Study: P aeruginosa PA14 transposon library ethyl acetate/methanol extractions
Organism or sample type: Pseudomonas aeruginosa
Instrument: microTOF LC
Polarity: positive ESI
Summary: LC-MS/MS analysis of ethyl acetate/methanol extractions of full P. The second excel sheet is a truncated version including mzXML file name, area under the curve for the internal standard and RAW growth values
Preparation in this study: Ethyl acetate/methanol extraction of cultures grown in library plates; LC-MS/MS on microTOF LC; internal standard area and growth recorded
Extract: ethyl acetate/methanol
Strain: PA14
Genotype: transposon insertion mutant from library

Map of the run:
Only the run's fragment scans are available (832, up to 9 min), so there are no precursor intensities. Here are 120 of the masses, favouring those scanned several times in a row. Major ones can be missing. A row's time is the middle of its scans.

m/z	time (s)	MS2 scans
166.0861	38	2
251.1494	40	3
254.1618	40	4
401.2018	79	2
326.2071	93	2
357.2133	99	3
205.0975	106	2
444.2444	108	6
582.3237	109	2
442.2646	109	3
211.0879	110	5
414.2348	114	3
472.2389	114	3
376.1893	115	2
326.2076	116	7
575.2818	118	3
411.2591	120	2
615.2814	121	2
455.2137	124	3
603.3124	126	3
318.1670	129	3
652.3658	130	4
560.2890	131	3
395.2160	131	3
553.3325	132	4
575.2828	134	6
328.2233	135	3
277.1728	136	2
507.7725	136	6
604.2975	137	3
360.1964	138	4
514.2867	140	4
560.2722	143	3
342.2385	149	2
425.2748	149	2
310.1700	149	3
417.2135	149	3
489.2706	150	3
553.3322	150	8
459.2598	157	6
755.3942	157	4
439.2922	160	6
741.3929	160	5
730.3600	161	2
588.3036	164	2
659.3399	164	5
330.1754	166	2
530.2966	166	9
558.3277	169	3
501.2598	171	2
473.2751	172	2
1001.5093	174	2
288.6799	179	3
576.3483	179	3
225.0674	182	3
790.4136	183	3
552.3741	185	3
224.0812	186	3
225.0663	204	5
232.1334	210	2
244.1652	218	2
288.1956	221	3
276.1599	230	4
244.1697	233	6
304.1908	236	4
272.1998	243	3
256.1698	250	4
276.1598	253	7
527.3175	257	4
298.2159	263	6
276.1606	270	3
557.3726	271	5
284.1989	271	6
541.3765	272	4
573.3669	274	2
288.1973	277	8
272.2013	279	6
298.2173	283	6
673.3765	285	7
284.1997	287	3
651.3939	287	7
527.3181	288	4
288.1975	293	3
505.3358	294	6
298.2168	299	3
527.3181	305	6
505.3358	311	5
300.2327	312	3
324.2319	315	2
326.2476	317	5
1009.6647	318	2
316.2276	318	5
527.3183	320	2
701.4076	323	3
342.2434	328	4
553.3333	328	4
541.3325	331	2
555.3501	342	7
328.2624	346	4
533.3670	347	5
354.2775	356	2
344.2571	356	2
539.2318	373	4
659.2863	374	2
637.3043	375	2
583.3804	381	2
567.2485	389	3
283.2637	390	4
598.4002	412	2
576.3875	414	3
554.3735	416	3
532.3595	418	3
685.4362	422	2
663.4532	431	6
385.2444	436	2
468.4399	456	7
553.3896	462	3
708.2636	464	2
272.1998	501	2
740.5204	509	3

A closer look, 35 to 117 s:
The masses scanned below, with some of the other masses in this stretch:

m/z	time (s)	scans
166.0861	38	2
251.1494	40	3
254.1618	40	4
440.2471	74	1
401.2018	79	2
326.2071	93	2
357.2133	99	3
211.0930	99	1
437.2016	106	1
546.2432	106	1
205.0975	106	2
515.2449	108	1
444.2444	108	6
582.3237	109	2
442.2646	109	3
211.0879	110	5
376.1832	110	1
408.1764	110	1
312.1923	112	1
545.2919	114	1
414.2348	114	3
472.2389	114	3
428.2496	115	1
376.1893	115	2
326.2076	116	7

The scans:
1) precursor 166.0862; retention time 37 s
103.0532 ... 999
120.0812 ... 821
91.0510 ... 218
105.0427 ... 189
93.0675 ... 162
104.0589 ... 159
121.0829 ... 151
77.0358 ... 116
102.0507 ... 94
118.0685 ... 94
[M+H]+ of C9H11NO2; best candidate, uncertain: Phenylalanine, NC(Cc1ccccc1)C(=O)O. A better scan would help confirm this.
Chance of each structure for C9H11NO2 [M+H]+:
Phenylalanine, NC(Cc1ccccc1)C(=O)O 0.68
other 0.32
Peaks:
120.0812 C8H10N+ (loss of CH2O2)
103.0532 C8H7+ (loss of CH5NO2)

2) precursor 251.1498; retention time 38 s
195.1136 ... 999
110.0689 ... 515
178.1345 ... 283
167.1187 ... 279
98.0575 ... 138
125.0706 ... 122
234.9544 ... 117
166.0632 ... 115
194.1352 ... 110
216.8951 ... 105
Likely formula C12H18N4O2 ([M+H]+, ion C12H19N4O2+). Class: Carboxylic acids and derivatives.
Chance of each structure for C12H18N4O2 [M+H]+:
Cyclo(histidyl-leucyl), CC(C)CC1NC(=O)C(Cc2cnc[nH]2)NC1=O 0.37
other 0.63
Peaks:
195.1136 C10H15N2O2+ (loss of C2H4N2)
178.1345 C10H16N3+ (loss of C2H3NO2)
167.1187 C9H15N2O+ (loss of C3H4N2O)
125.0706 C6H9N2O+

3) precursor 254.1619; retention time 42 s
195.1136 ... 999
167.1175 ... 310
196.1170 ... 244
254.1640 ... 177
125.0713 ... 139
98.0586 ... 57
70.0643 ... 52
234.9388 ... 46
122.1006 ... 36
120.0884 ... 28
Tentatively Verpacamide A, NC(N)=NCCCC1NC(=O)C2CCCN2C1=O or a related isomer (C11H19N5O2, [M+H]+).
Peaks:
254.1640 C11H20N5O2+ precursor
195.1136 C10H15N2O2+ (loss of CH5N3)
167.1175 C9H15N2O+ (loss of C2H5N3O)
125.0713 C6H9N2O+
70.0643 C4H8N+

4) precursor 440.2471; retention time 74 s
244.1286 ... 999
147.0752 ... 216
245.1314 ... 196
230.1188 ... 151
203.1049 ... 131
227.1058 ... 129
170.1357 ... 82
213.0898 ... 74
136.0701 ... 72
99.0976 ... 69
Tentative composition C20H34N5O6+. A better scan would help confirm this.
Chance of each structure for C20H33N5O6 [M+H]+:
CC(C)C(NC(=O)C1CCCN1)C(=O)N1CCCC1C(=O)NC(CCC(N)=O)C(=O)O (in silico) 0.15
other 0.85
Peaks:
244.1286 C10H18N3O4+
230.1188 C14H16NO2+
227.1058 C15H15O2+
213.0898 C14H13O2+
136.0701 C3H10N3O3+

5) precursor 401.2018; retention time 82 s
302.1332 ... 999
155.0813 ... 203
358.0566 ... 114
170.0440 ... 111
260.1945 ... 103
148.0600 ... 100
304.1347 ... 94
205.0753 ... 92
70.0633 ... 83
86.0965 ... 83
Likely formula C17H28N4O7 ([M+H]+, ion C17H29N4O7+). Class: Polypeptides. A better scan would help confirm this.
Chance of each structure for C17H28N4O7 [M+H]+:
CC(C)C(N)C(=O)N1CCCC1C(=O)NCC(=O)NC(CCC(=O)O)C(=O)O (in silico) 0.16
other 0.84
Peaks:
302.1332 C12H20N3O6+ (loss of C5H9NO)
260.1945 C12H26N3O3+
205.0753 C14H9N2+
170.0440 C7H8NO4+
155.0813 C7H11N2O2+
148.0600 C5H10NO4+
86.0965 C5H12N+
70.0633 C4H8N+

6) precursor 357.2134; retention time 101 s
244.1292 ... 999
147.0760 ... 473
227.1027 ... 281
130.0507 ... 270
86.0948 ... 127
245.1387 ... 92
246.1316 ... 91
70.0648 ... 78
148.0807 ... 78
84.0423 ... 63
Tentatively Ile-Pro-Gln, CCC(C)C(N)C(=O)N1CCCC1C(=O)NC(CCC(N)=O)C(=O)O or a related isomer (C16H28N4O5, [M+H]+).
Chance of each structure for C16H28N4O5 [M+H]+:
Ile-Pro-Gln, CCC(C)C(N)C(=O)N1CCCC1C(=O)NC(CCC(N)=O)C(=O)O 0.38
Leu-Pro-Gln, CC(C)CC(N)C(=O)N1CCCC1C(=O)NC(CCC(N)=O)C(=O)O 0.20
other 0.42
Peaks:
244.1292 C10H18N3O4+
227.1027 C10H15N2O4+
147.0760 C5H11N2O3+
130.0507 C5H8NO3+
86.0948 C5H12N+
70.0648 C4H8N+

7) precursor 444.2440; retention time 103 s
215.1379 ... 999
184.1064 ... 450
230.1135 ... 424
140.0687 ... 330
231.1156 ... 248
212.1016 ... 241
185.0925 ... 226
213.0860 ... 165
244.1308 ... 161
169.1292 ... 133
Likely formula C19H33N5O7 ([M+H]+, ion C19H34N5O7+).
Chance of each structure for C19H33N5O7 [M+H]+:
CC(C)C(NC(=O)C1CCCN1C(=O)C(NC(=O)C(N)CCC(N)=O)C(C)O)C(=O)O (in silico) 0.16
other 0.84
Peaks:
230.1135 C9H16N3O4+
215.1379 C10H19N2O3+
213.0860 C9H13N2O4+
212.1016 C9H14N3O3+
185.0925 C8H13N2O3+
184.1064 C8H14N3O2+

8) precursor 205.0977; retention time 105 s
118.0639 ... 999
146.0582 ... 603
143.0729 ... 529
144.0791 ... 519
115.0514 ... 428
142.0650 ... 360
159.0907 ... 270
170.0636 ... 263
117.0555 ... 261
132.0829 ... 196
Likely Tryptophan, NC(Cc1c[nH]c2ccccc12)C(=O)O (C11H12N2O2, [M+H]+).
Chance of each structure for C11H12N2O2 [M+H]+:
Tryptophan, NC(Cc1c[nH]c2ccccc12)C(=O)O 0.71
other 0.29
Peaks:
159.0907 C10H11N2+ tryptophan immonium
146.0582 C9H8NO+ (loss of C2H5NO)
144.0791 C10H10N+ (loss of CH3NO2)
142.0650 C10H8N+ (loss of CH5NO2)
118.0639 C8H8N+ (*c1c[nH]c2ccccc12)
115.0514 C4H7N2O2+ (loss of C7H6)

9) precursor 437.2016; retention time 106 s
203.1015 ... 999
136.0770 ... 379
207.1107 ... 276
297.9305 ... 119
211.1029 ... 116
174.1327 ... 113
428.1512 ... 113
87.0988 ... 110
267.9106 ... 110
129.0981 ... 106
Likely formula C20H28N4O7 ([M+H]+, ion C20H29N4O7+). A better scan would help confirm this.
Chance of each structure for C20H28N4O7 [M+H]+:
CC(NC(=O)C(N)Cc1ccc(O)cc1)C(=O)N1CCCC1C(=O)NC(CO)C(=O)O (in silico) 0.08
CC(N)C(=O)NC(Cc1ccc(O)cc1)C(=O)N1CCCC1C(=O)NC(CO)C(=O)O (in silico) 0.05
other 0.87
Peaks:
211.1029 C5H15N4O5+
203.1015 C8H15N2O4+
136.0770 C8H10NO+

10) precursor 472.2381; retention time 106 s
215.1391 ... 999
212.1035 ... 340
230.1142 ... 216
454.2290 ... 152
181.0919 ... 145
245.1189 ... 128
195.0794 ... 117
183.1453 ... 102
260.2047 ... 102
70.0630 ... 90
Likely formula C20H33N5O8 ([M+H]+, ion C20H34N5O8+). A better scan would help confirm this.
Peaks:
454.2290 C20H32N5O7+ (loss of H2O)
245.1189 C15H17O3+
230.1142 C9H16N3O4+
215.1391 C10H19N2O3+
212.1035 C9H14N3O3+
195.0794 C14H11O+
181.0919 C4H13N4O4+

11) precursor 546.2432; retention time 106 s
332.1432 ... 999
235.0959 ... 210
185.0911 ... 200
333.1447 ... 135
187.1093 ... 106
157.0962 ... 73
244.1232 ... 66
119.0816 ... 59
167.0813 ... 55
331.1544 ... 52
Likely formula C22H35N5O11 ([M+H]+, ion C22H36N5O11+). A better scan would help confirm this.
Peaks:
331.1544 C19H23O5+
244.1232 C5H18N5O6+
187.1093 C8H15N2O3+
185.0911 C8H13N2O3+
167.0813 C8H11N2O2+
157.0962 C7H13N2O2+
119.0816 C4H11N2O2+

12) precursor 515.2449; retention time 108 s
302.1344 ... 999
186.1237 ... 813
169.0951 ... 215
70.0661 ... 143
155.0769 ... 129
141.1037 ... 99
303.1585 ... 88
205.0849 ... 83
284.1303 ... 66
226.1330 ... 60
Likely formula C21H34N6O9 ([M+H]+, ion C21H35N6O9+). A better scan would help confirm this.
Chance of each structure for C21H34N6O9 [M+H]+:
CC(C)C(NC(=O)C(N)CC(N)=O)C(=O)N1CCCC1C(=O)NCC(=O)NC(CCC(=O)O)C(=O)O (in silico) 0.17
other 0.83
Peaks:
302.1344 C12H20N3O6+
226.1330 C14H16N3+
186.1237 C8H16N3O2+
141.1037 C7H13N2O+
70.0661 C4H8N+

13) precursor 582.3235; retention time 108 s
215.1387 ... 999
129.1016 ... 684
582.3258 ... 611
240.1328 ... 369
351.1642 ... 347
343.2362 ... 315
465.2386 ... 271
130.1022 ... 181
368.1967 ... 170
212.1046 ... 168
Likely formula C26H43N7O8 ([M+H]+, ion C26H44N7O8+). Class: Polypeptides. A better scan would help confirm this.
Chance of each structure for C26H43N7O8 [M+H]+:
CC(C)C(NC(=O)C1CCCN1C(=O)C(CCCCN)NC(=O)C(CCC(N)=O)NC(=O)C1CCC(=O)N1)C(=O)O (in silico) 0.15
other 0.85
Peaks:
582.3258 C26H44N7O8+ precursor
465.2386 C22H33N4O7+
215.1387 C10H19N2O3+
129.1016 C6H13N2O+

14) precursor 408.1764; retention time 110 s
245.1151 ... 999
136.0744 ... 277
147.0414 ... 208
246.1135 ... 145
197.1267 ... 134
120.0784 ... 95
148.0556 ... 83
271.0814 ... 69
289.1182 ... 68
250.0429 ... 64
Likely formula C19H25N3O7 ([M+H]+, ion C19H26N3O7+).
Chance of each structure for C19H25N3O7 [M+H]+:
Tyr-Pro-Glu, NC(Cc1ccc(O)cc1)C(=O)N1CCCC1C(=O)NC(CCC(=O)O)C(=O)O 0.21
COC(=O)CC(NC(=O)C1CCCN1C(=O)C(N)Cc1ccc(O)cc1)C(=O)O (in silico) 0.03
other 0.76
Peaks:
289.1182 C15H17N2O4+
271.0814 C12H15O7+
250.0429 C10H8N3O5+
246.1135 C14H16NO3+
197.1267 C10H17N2O2+
147.0414 C4H7N2O4+
136.0744 C8H10NO+

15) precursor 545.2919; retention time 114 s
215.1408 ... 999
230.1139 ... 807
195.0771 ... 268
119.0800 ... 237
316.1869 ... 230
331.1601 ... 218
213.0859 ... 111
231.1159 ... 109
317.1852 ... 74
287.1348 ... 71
Likely formula C23H40N6O9 ([M+H]+, ion C23H41N6O9+). A better scan would help confirm this.
Chance of each structure for C23H40N6O9 [M+H]+:
CC(C)C(NC(=O)C1CCCN1C(=O)C(NC(=O)C(CCC(N)=O)NC(=O)C(N)C(C)O)C(C)O)C(=O)O (in silico) 0.15
other 0.85
Peaks:
230.1139 C9H16N3O4+
195.0771 C9H11N2O3+

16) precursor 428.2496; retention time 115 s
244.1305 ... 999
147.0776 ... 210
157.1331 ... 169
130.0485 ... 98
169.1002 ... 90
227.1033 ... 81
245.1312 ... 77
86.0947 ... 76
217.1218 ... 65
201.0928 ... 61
Likely formula C19H33N5O6 ([M+H]+, ion C19H34N5O6+). A better scan would help confirm this.
Chance of each structure for C19H33N5O6 [M+H]+:
CCC(C)C(NC(=O)C(C)N)C(=O)N1CCCC1C(=O)NC(CCC(N)=O)C(=O)O (in silico) 0.11
CC(C)CC(NC(=O)C(C)N)C(=O)N1CCCC1C(=O)NC(CCC(N)=O)C(=O)O (in silico) 0.07
other 0.82
Peaks:
244.1305 C10H18N3O4+
227.1033 C10H15N2O4+
217.1218 C14H17O2+
201.0928 C13H13O2+
169.1002 C13H13+
157.1331 C8H17N2O+
147.0776 C5H11N2O3+
86.0947 C5H12N+

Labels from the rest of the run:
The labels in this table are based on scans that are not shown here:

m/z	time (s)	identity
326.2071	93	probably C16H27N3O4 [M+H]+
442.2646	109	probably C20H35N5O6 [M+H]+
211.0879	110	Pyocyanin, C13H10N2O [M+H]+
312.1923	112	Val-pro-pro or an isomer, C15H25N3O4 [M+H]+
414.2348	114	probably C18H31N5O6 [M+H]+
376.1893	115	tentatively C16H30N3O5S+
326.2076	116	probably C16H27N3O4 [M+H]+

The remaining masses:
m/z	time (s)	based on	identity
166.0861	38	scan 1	tentatively Phenylalanine, C9H11NO2 [M+H]+
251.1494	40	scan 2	probably C12H18N4O2 [M+H]+
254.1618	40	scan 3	tentatively Verpacamide A or an isomer, C11H19N5O2 [M+H]+
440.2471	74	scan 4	tentatively C20H34N5O6+
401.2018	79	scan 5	probably C17H28N4O7 [M+H]+
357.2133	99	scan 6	tentatively Ile-Pro-Gln or an isomer, C16H28N4O5 [M+H]+
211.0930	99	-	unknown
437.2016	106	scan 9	probably C20H28N4O7 [M+H]+
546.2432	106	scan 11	probably C22H35N5O11 [M+H]+
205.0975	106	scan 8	likely Tryptophan, C11H12N2O2 [M+H]+
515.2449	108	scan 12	probably C21H34N6O9 [M+H]+
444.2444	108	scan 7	probably C19H33N5O7 [M+H]+
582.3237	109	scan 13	probably C26H43N7O8 [M+H]+
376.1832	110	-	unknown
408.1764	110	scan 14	probably C19H25N3O7 [M+H]+
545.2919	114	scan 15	probably C23H40N6O9 [M+H]+
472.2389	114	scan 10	probably C20H33N5O8 [M+H]+
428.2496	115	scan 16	probably C19H33N5O6 [M+H]+